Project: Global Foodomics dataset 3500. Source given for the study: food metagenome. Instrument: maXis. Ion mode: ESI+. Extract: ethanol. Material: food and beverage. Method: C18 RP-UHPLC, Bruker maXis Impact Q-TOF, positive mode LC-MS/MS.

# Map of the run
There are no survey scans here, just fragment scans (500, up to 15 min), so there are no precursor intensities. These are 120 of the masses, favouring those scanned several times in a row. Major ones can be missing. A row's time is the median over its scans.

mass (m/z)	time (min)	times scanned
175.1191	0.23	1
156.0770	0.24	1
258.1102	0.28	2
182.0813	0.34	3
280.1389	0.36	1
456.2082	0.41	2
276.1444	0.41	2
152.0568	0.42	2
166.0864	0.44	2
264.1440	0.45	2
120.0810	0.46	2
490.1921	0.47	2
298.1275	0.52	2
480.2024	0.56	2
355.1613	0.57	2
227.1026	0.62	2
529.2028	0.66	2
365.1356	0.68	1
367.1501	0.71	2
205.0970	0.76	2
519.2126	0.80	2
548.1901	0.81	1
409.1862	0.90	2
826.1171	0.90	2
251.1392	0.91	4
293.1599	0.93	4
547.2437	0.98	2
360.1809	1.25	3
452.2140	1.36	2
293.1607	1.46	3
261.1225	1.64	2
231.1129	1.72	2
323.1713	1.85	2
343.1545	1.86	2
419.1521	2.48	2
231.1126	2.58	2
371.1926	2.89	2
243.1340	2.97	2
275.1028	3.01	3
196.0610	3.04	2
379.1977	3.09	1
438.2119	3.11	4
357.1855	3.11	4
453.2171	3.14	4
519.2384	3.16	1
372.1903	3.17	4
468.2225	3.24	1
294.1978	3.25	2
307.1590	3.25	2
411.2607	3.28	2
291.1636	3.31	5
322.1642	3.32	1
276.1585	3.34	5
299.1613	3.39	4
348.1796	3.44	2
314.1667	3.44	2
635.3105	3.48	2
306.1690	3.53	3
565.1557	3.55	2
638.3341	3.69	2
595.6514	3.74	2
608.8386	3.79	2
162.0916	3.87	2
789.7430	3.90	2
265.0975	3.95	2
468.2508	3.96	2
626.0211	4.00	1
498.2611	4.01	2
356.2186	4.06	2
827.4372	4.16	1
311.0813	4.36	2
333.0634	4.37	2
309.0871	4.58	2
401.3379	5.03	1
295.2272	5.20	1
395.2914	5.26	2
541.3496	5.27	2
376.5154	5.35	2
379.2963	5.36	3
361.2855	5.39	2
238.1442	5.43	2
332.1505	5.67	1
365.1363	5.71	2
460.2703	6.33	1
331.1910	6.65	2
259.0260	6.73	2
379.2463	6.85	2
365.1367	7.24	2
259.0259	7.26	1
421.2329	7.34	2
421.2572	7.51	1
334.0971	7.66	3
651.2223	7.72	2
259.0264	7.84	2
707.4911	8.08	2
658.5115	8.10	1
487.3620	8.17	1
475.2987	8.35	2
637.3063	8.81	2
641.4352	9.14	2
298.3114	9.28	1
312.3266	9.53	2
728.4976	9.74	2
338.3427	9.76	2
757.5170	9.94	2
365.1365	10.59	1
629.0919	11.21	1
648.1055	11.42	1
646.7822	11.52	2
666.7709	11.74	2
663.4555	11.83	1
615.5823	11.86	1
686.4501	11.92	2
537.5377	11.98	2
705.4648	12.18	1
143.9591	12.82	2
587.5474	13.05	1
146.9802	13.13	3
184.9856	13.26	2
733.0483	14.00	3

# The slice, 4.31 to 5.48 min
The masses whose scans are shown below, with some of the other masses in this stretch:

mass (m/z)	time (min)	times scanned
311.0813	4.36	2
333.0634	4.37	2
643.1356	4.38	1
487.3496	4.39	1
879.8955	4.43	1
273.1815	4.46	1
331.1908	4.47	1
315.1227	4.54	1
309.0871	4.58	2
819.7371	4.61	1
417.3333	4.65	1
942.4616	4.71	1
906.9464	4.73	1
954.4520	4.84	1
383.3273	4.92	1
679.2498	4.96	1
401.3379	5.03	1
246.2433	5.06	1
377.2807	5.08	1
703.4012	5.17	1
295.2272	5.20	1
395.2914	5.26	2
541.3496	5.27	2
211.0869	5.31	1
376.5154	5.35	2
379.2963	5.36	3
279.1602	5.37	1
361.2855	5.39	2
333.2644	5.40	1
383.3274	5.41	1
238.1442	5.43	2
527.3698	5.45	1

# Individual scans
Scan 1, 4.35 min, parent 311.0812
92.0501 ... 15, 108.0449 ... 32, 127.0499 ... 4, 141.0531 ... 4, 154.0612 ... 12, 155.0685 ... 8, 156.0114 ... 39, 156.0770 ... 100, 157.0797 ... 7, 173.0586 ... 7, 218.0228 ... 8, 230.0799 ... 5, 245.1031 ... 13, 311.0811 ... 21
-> Likely Sulfadimethoxine, COc1cc(NS(=O)(=O)c2ccc(N)cc2)nc(OC)n1 (C12H14N4O4S, [M+H]+).
Annotated peaks: 92.0501 = C6H6N+ from *c1ccc(N)cc1; 108.0449 = C6H6NO+; 154.0612 = C6H8N3O2+ from *Nc1cc(OC)nc(OC)n1; 156.0114 = C6H6NO2S+ from *S(=O)(=O)c1ccc(N)cc1; 156.0770 = C6H10N3O2+ from *Nc1cc(OC)nc(OC)n1; 218.0228 = C6H8N3O4S+ from *S(=O)(=O)Nc1cc(OC)nc(OC)n1; 245.1031 = C12H13N4O2+ (loss of H2O2S); 311.0811 = precursor
Ranked candidates for C12H14N4O4S [M+H]+: Sulfadimethoxine, COc1cc(NS(=O)(=O)c2ccc(N)cc2)nc(OC)n1 0.79; sulphamoprine, COc1cc(OC)nc(NS(=O)(=O)c2ccc(N)cc2)n1 0.09; Sulfadoxine, COc1ncnc(NS(=O)(=O)c2ccc(N)cc2)c1OC 0.05; none of these 0.07

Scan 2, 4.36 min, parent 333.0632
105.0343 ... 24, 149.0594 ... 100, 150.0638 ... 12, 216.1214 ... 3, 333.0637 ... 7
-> Elutes with scan 1, and the two masses fit one molecule, C12H14N4O4S, as [M+H]+ there and [M+Na]+ here. Likely Sulfadimethoxine, COc1cc(NS(=O)(=O)c2ccc(N)cc2)nc(OC)n1 (C12H14N4O4S, [M+Na]+). This ion alone may not settle the call.
Annotated peaks: 105.0343 = C7H5O+; 149.0594 = C9H9O2+ (loss of C3H5N4NaO2S); 333.0637 = precursor

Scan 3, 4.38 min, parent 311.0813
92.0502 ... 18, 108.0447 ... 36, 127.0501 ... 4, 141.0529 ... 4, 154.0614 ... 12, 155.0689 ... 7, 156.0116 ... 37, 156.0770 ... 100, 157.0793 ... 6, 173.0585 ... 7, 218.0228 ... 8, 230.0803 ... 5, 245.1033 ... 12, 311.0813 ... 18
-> Likely Sulfadimethoxine, COc1cc(NS(=O)(=O)c2ccc(N)cc2)nc(OC)n1 (C12H14N4O4S, [M+H]+). Class: Benzene and substituted derivatives.
Annotated peaks: 92.0502 = C6H6N+ from *c1ccc(N)cc1; 108.0447 = C6H6NO+; 127.0501 = C5H7N2O2+ (loss of C7H8N2O2S); 154.0614 = C6H8N3O2+ from *Nc1cc(OC)nc(OC)n1; 156.0116 = C6H6NO2S+ from *S(=O)(=O)c1ccc(N)cc1; 156.0770 = C6H10N3O2+ from *Nc1cc(OC)nc(OC)n1; 218.0228 = C6H8N3O4S+ from *S(=O)(=O)Nc1cc(OC)nc(OC)n1; 245.1033 = C12H13N4O2+ (loss of H2O2S); 311.0813 = precursor
Ranked candidates for C12H14N4O4S [M+H]+: Sulfadimethoxine, COc1cc(NS(=O)(=O)c2ccc(N)cc2)nc(OC)n1 0.79; sulphamoprine, COc1cc(OC)nc(NS(=O)(=O)c2ccc(N)cc2)n1 0.09; Sulfadoxine, COc1ncnc(NS(=O)(=O)c2ccc(N)cc2)c1OC 0.05; none of these 0.07

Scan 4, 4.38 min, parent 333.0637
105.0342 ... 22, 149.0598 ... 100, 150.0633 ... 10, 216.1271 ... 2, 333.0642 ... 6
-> Elutes with scan 1, and together they fit one molecule, C12H14N4O4S, as [M+H]+ there and [M+Na]+ here. Likely Sulfadimethoxine, COc1cc(NS(=O)(=O)c2ccc(N)cc2)nc(OC)n1 (C12H14N4O4S, [M+Na]+). Class: Benzene and substituted derivatives. This ion alone may not settle the call.
Annotated peaks: 105.0342 = C7H5O+; 149.0598 = C9H9O2+ (loss of C3H5N4NaO2S); 333.0642 = precursor

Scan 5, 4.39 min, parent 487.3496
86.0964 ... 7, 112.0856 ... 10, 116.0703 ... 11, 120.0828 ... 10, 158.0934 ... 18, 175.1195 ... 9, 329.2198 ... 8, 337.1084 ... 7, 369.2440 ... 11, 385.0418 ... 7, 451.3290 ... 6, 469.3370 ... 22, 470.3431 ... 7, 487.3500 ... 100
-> Best ion formula, uncertain: C24H47N4O6+.
Annotated peaks: 86.0964 = C5H12N+; 116.0703 = C5H10NO2+; 158.0934 = C6H12N3O2+; 175.1195 = C6H15N4O2+; 451.3290 = C24H43N4O4+ (loss of 2 H2O); 469.3370 = C24H45N4O5+ (loss of H2O); 487.3500 = precursor

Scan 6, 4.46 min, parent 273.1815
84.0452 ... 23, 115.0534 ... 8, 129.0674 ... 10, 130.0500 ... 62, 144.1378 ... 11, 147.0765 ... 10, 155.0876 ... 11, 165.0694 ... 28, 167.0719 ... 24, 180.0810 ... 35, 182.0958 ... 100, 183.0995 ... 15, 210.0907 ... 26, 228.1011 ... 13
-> The ion is C13H25N2O4+. Some main peaks are unassigned, so the spectrum may be mixed.

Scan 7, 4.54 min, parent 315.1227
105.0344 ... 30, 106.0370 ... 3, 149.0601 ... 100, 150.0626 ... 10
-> Likely Diethylene glycol dibenzoate, O=C(OCCOCCOC(=O)c1ccccc1)c1ccccc1 or a close isomer (C18H18O5, [M+H]+).
Annotated peaks: 105.0344 = C7H5O+; 149.0601 = C9H9O2+ (loss of C9H10O3)
Ranked candidates for C18H18O5 [M+H]+: Diethylene glycol dibenzoate, O=C(OCCOCCOC(=O)c1ccccc1)c1ccccc1 0.42; none of these 0.58

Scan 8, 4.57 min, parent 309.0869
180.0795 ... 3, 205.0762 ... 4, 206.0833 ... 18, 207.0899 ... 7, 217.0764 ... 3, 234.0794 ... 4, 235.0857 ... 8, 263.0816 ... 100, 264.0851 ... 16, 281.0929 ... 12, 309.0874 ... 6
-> Likely Flazin, O=C(O)c1cc2c([nH]c3ccccc32)c(-c2ccc(CO)o2)n1 (C17H12N2O4, [M+H]+). Class: Harmala alkaloids.
Annotated peaks: 205.0762 = C14H9N2+ (loss of C3H4O4); 206.0833 = C14H10N2+•; 235.0857 = C15H11N2O+ (loss of C2H2O3); 263.0816 = C16H11N2O2+ (loss of CH2O2); 281.0929 = C16H13N2O3+ (loss of CO); 309.0874 = precursor
Ranked candidates for C17H12N2O4 [M+H]+: Flazin, O=C(O)c1cc2c([nH]c3ccccc32)c(-c2ccc(CO)o2)n1 0.81; none of these 0.19

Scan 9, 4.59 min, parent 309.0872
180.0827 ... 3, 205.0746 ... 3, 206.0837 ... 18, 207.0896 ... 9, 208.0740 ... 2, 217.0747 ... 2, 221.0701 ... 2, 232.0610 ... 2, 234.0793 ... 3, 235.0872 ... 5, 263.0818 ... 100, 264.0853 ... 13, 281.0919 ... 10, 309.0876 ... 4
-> Likely Flazin, O=C(O)c1cc2c([nH]c3ccccc32)c(-c2ccc(CO)o2)n1 (C17H12N2O4, [M+H]+).
Annotated peaks: 206.0837 = C14H10N2+•; 235.0872 = C15H11N2O+ (loss of C2H2O3); 263.0818 = C16H11N2O2+ (loss of CH2O2); 281.0919 = C16H13N2O3+ (loss of CO); 309.0876 = precursor
Ranked candidates for C17H12N2O4 [M+H]+: Flazin, O=C(O)c1cc2c([nH]c3ccccc32)c(-c2ccc(CO)o2)n1 0.81; none of these 0.19

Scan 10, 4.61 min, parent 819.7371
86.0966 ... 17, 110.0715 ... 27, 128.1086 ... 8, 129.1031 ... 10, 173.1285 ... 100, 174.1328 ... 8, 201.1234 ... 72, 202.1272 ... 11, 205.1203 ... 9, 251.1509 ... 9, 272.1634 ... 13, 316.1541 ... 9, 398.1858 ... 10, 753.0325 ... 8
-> Small ions: 129.1031 C6H13N2O+, 86.0966 C5H12N+. Formula: undetermined. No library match.

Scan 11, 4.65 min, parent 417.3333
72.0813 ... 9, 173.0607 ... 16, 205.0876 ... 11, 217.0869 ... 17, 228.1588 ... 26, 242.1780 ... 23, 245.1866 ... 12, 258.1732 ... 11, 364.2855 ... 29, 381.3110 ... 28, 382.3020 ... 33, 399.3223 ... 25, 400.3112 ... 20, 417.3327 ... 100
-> Mass differences fit H2O to 399.3223, 2 H2O to 381.3110. Small ions: 72.0813 C4H10N+. Formula: undetermined. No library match.

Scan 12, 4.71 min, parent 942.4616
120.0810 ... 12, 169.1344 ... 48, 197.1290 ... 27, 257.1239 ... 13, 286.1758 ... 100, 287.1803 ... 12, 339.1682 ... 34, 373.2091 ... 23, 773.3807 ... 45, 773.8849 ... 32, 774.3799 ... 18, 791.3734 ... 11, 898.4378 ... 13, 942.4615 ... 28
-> Small ions: 169.1344 C9H17N2O+, 120.0810 C8H10N+. Formula: undetermined. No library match.

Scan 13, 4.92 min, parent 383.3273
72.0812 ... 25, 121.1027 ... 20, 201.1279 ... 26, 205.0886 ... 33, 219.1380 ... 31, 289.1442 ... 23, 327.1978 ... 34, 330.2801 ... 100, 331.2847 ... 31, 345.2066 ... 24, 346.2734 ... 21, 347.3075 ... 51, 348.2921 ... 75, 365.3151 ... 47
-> Ion C22H43N2O3+, likely [M+H]+ of C22H42N2O3; structure open.

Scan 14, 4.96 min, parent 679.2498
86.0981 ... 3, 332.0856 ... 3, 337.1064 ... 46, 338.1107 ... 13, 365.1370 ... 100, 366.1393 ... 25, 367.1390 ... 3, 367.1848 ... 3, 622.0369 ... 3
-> Candidate ion formulas, none certain: C35H39N2O12+ 0.09. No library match.

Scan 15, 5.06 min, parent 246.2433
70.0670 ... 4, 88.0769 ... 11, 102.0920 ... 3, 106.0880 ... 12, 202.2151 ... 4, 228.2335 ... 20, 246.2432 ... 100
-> The ion is C14H32NO2+. A better scan would help confirm this.

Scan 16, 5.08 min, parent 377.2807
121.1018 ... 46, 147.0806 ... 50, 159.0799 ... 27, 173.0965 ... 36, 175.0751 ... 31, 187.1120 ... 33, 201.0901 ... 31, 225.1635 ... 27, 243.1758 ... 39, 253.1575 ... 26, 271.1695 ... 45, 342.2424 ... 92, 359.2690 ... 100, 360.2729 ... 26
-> Ion C22H37N2O3+, likely [M+H]+ of C22H36N2O3; structure open.
Annotated peaks: 121.1018 = C9H13+; 147.0806 = C10H11O+; 159.0799 = C11H11O+; 173.0965 = C12H13O+; 175.0751 = C11H11O2+; 187.1120 = C13H15O+ (loss of C9H22N2O2); 243.1758 = C17H23O+ (loss of C5H14N2O2); 342.2424 = C22H32NO2+ (loss of H2O + NH3); 359.2690 = C22H35N2O2+ (loss of H2O)

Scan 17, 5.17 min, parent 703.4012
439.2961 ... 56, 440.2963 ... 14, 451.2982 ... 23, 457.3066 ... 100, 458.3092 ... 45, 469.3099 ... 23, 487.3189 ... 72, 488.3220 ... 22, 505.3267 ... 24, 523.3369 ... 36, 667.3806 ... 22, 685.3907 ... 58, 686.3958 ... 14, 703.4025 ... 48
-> Mass differences fit H2O to 685.3907, 2 H2O to 667.3806, C6H12O6 to 523.3369. Formula: undetermined. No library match.

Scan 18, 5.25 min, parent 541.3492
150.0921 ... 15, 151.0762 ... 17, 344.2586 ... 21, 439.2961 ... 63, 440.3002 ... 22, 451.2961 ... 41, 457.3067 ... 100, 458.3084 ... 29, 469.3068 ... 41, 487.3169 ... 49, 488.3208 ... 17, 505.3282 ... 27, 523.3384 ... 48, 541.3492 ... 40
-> Ion C28H49N2O8+, likely [M+H]+ of C28H48N2O8; structure open.
Annotated peaks: 150.0921 = C9H12NO+; 151.0762 = C9H11O2+; 344.2586 = C22H34NO2+ (loss of C6H15NO6); 439.2961 = C27H39N2O3+; 451.2961 = C28H39N2O3+; 457.3067 = C27H41N2O4+; 469.3068 = C28H41N2O4+; 487.3169 = C28H43N2O5+ (loss of 3 H2O); 505.3282 = C28H45N2O6+ (loss of 2 H2O); 523.3384 = C28H47N2O7+ (loss of H2O); 541.3492 = precursor

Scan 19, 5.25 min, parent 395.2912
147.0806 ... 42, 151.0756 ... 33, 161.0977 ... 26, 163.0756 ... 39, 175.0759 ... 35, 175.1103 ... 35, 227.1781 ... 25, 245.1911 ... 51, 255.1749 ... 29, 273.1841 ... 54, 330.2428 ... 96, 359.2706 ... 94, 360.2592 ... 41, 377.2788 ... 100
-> Ion C22H39N2O4+, likely [M+H]+ of C22H38N2O4; structure open. A better scan would help confirm this.
Annotated peaks: 147.0806 = C10H11O+; 151.0756 = C9H11O2+; 163.0756 = C10H11O2+; 175.0759 = C11H11O2+; 245.1911 = C17H25O+ (loss of C5H14N2O3); 330.2428 = C21H32NO2+; 359.2706 = C22H35N2O2+ (loss of 2 H2O); 377.2788 = C22H37N2O3+ (loss of H2O)

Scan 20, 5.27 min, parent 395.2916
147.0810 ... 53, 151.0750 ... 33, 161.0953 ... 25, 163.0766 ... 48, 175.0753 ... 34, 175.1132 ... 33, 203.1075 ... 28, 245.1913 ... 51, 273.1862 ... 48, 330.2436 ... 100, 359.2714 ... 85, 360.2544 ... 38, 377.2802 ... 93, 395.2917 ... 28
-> Ion C22H39N2O4+, likely [M+H]+ of C22H38N2O4; structure open.
Annotated peaks: 147.0810 = C10H11O+; 151.0750 = C9H11O2+; 161.0953 = C11H13O+; 175.0753 = C11H11O2+; 203.1075 = C13H15O2+; 245.1913 = C17H25O+ (loss of C5H14N2O3); 330.2436 = C21H32NO2+; 359.2714 = C22H35N2O2+ (loss of 2 H2O); 360.2544 = C22H34NO3+ (loss of H2O + NH3); 377.2802 = C22H37N2O3+ (loss of H2O); 395.2917 = precursor

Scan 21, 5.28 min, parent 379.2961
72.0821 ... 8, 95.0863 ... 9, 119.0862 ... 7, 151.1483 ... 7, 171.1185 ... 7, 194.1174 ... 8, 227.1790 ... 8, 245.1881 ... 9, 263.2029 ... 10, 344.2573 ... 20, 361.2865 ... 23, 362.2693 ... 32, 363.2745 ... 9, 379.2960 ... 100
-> The ion is C22H39N2O3+. A better scan would help confirm this.
Annotated peaks: 95.0863 = C7H11+; 119.0862 = C9H11+; 151.1483 = C11H19+; 194.1174 = C11H16NO2+ (loss of C11H23NO); 344.2573 = C22H34NO2+ (loss of H2O + NH3); 361.2865 = C22H37N2O2+ (loss of H2O); 362.2693 = C22H36NO3+ (loss of NH3); 379.2960 = precursor

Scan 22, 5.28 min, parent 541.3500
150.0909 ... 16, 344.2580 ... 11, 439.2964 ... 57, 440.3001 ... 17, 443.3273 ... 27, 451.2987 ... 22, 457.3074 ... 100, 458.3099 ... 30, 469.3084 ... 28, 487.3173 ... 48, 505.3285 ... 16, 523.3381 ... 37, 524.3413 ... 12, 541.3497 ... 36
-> Ion C28H49N2O8+, likely [M+H]+ of C28H48N2O8; structure open.
Annotated peaks: 150.0909 = C9H12NO+; 344.2580 = C22H34NO2+ (loss of C6H15NO6); 439.2964 = C27H39N2O3+; 443.3273 = C27H43N2O3+; 457.3074 = C27H41N2O4+; 469.3084 = C28H41N2O4+; 487.3173 = C28H43N2O5+ (loss of 3 H2O); 505.3285 = C28H45N2O6+ (loss of 2 H2O); 523.3381 = C28H47N2O7+ (loss of H2O); 541.3497 = precursor

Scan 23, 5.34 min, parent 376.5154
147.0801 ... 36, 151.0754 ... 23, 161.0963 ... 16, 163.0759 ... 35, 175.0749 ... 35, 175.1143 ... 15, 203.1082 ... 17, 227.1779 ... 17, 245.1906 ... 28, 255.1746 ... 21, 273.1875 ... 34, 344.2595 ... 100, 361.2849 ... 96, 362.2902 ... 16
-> Formula: undetermined. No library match.

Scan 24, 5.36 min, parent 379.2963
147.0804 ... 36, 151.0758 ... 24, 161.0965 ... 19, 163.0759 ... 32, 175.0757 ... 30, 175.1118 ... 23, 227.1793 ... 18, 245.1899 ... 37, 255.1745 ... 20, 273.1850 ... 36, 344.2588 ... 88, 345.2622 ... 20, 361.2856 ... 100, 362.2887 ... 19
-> Ion C22H39N2O3+, likely [M+H]+ of C22H38N2O3; structure open.
Annotated peaks: 147.0804 = C10H11O+; 151.0758 = C9H11O2+; 161.0965 = C11H13O+; 163.0759 = C10H11O2+; 175.0757 = C11H11O2+; 175.1118 = C12H15O+; 245.1899 = C17H25O+ (loss of C5H14N2O2); 344.2588 = C22H34NO2+ (loss of H2O + NH3); 361.2856 = C22H37N2O2+ (loss of H2O)

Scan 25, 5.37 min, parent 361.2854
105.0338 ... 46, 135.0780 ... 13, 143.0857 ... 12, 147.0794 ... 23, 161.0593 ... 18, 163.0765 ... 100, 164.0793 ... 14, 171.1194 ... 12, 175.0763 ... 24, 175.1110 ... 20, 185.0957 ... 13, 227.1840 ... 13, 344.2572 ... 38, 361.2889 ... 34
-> Elutes with scan 24, and together they fit one molecule, C22H38N2O3, as [M+H]+ there and [M+H-H2O]+ here. That would make the ion C22H37N2O2+.

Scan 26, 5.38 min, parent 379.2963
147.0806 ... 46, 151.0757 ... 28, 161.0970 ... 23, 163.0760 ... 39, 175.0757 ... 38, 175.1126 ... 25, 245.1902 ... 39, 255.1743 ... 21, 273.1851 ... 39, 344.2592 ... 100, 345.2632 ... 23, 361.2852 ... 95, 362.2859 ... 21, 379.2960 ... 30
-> Ion C22H39N2O3+, likely [M+H]+ of C22H38N2O3; structure open.
Annotated peaks: 147.0806 = C10H11O+; 151.0757 = C9H11O2+; 161.0970 = C11H13O+; 163.0760 = C10H11O2+; 175.0757 = C11H11O2+; 175.1126 = C12H15O+; 245.1902 = C17H25O+ (loss of C5H14N2O2); 344.2592 = C22H34NO2+ (loss of H2O + NH3); 361.2852 = C22H37N2O2+ (loss of H2O); 379.2960 = precursor

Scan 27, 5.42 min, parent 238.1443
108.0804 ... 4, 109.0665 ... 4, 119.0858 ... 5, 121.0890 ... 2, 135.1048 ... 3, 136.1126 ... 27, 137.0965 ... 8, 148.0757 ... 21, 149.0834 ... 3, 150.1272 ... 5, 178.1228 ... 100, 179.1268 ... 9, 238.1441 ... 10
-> Ion C13H20NO3+, likely [M+H]+ of C13H19NO3; structure open.
Annotated peaks: 119.0858 = C9H11+ (loss of C4H9NO3); 136.1126 = C9H14N+ (loss of C4H6O3); 137.0965 = C9H13O+ (loss of C4H7NO2); 148.0757 = C9H10NO+ (loss of C4H10O2); 150.1272 = C10H16N+ (loss of C3H4O3); 178.1228 = C11H16NO+ (loss of C2H4O2); 238.1441 = precursor

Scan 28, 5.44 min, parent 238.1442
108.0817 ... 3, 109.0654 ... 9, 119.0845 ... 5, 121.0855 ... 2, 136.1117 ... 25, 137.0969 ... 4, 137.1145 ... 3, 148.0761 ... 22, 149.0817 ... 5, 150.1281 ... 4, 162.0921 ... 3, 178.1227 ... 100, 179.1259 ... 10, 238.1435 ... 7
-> Ion C13H20NO3+, likely [M+H]+ of C13H19NO3; structure open.
Annotated peaks: 109.0654 = C7H9O+ (loss of C6H11NO2); 136.1117 = C9H14N+ (loss of C4H6O3); 137.0969 = C9H13O+ (loss of C4H7NO2); 148.0761 = C9H10NO+ (loss of C4H10O2); 150.1281 = C10H16N+ (loss of C3H4O3); 178.1227 = C11H16NO+ (loss of C2H4O2); 238.1435 = precursor

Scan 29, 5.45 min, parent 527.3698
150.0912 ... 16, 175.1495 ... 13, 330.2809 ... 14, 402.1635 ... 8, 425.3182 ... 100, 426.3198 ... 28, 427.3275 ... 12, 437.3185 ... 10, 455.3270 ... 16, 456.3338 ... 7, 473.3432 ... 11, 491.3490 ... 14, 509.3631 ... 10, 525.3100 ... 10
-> Ion C28H51N2O7+, likely [M+H]+ of C28H50N2O7; structure open.
Annotated peaks: 150.0912 = C9H12NO+; 330.2809 = C22H36NO+ (loss of C6H15NO6); 425.3182 = C27H41N2O2+; 437.3185 = C28H41N2O2+; 455.3270 = C28H43N2O3+; 456.3338 = C25H46NO6+ (loss of C3H5NO); 491.3490 = C28H47N2O5+ (loss of 2 H2O)

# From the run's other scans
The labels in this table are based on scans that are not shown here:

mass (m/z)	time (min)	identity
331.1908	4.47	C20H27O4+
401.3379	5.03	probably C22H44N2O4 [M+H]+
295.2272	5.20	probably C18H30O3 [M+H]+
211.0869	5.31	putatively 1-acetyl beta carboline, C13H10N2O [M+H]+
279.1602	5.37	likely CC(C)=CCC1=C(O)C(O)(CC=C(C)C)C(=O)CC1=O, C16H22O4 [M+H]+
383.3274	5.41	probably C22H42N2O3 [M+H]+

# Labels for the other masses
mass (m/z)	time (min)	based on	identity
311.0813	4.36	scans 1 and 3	likely Sulfadimethoxine, C12H14N4O4S [M+H]+, often an added standard
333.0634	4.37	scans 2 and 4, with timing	probably [M+Na]+ of the molecule that gives 311.0813 (likely Sulfadimethoxine), often an added standard
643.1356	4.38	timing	probably [2M+Na]+ of the molecule that gives 311.0813 (likely Sulfadimethoxine), often an added standard
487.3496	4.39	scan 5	tentatively C24H47N4O6+
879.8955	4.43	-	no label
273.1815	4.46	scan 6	probably C13H25N2O4+ (the spectrum may be mixed)
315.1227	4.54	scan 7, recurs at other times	likely Diethylene glycol dibenzoate or an isomer, C18H18O5 [M+H]+, usually a lab contaminant (perhaps background, or a peak's tail)
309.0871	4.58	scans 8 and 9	likely Flazin, C17H12N2O4 [M+H]+
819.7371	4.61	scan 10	no label
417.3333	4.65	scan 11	no label
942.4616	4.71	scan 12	no label
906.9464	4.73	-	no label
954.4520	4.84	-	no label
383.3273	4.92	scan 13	probably C22H42N2O3 [M+H]+
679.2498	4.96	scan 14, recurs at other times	no label (perhaps background, or a peak's tail)
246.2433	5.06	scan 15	probably C14H32NO2+
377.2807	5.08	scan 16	probably C22H36N2O3 [M+H]+
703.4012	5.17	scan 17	no label
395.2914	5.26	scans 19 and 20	probably C22H38N2O4 [M+H]+
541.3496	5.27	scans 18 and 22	probably C28H48N2O8 [M+H]+
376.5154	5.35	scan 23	no label
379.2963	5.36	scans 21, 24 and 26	probably C22H38N2O3 [M+H]+
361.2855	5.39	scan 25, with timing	probably [M+H-H2O]+ of the molecule that gives 379.2963 (C22H38N2O3)
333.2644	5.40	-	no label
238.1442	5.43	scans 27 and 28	probably C13H19NO3 [M+H]+
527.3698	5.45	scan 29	probably C28H50N2O7 [M+H]+

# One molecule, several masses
- At 4.36 min, 3 masses probably come from one molecule, likely Sulfadimethoxine (C12H14N4O4S), often an added standard: 311.0813 [M+H]+, 333.0634 [M+Na]+ and 643.1356 [2M+Na]+.
- At 5.36 min, 2 masses probably come from one molecule, C22H38N2O3: 379.2963 [M+H]+ and 361.2855 [M+H-H2O]+.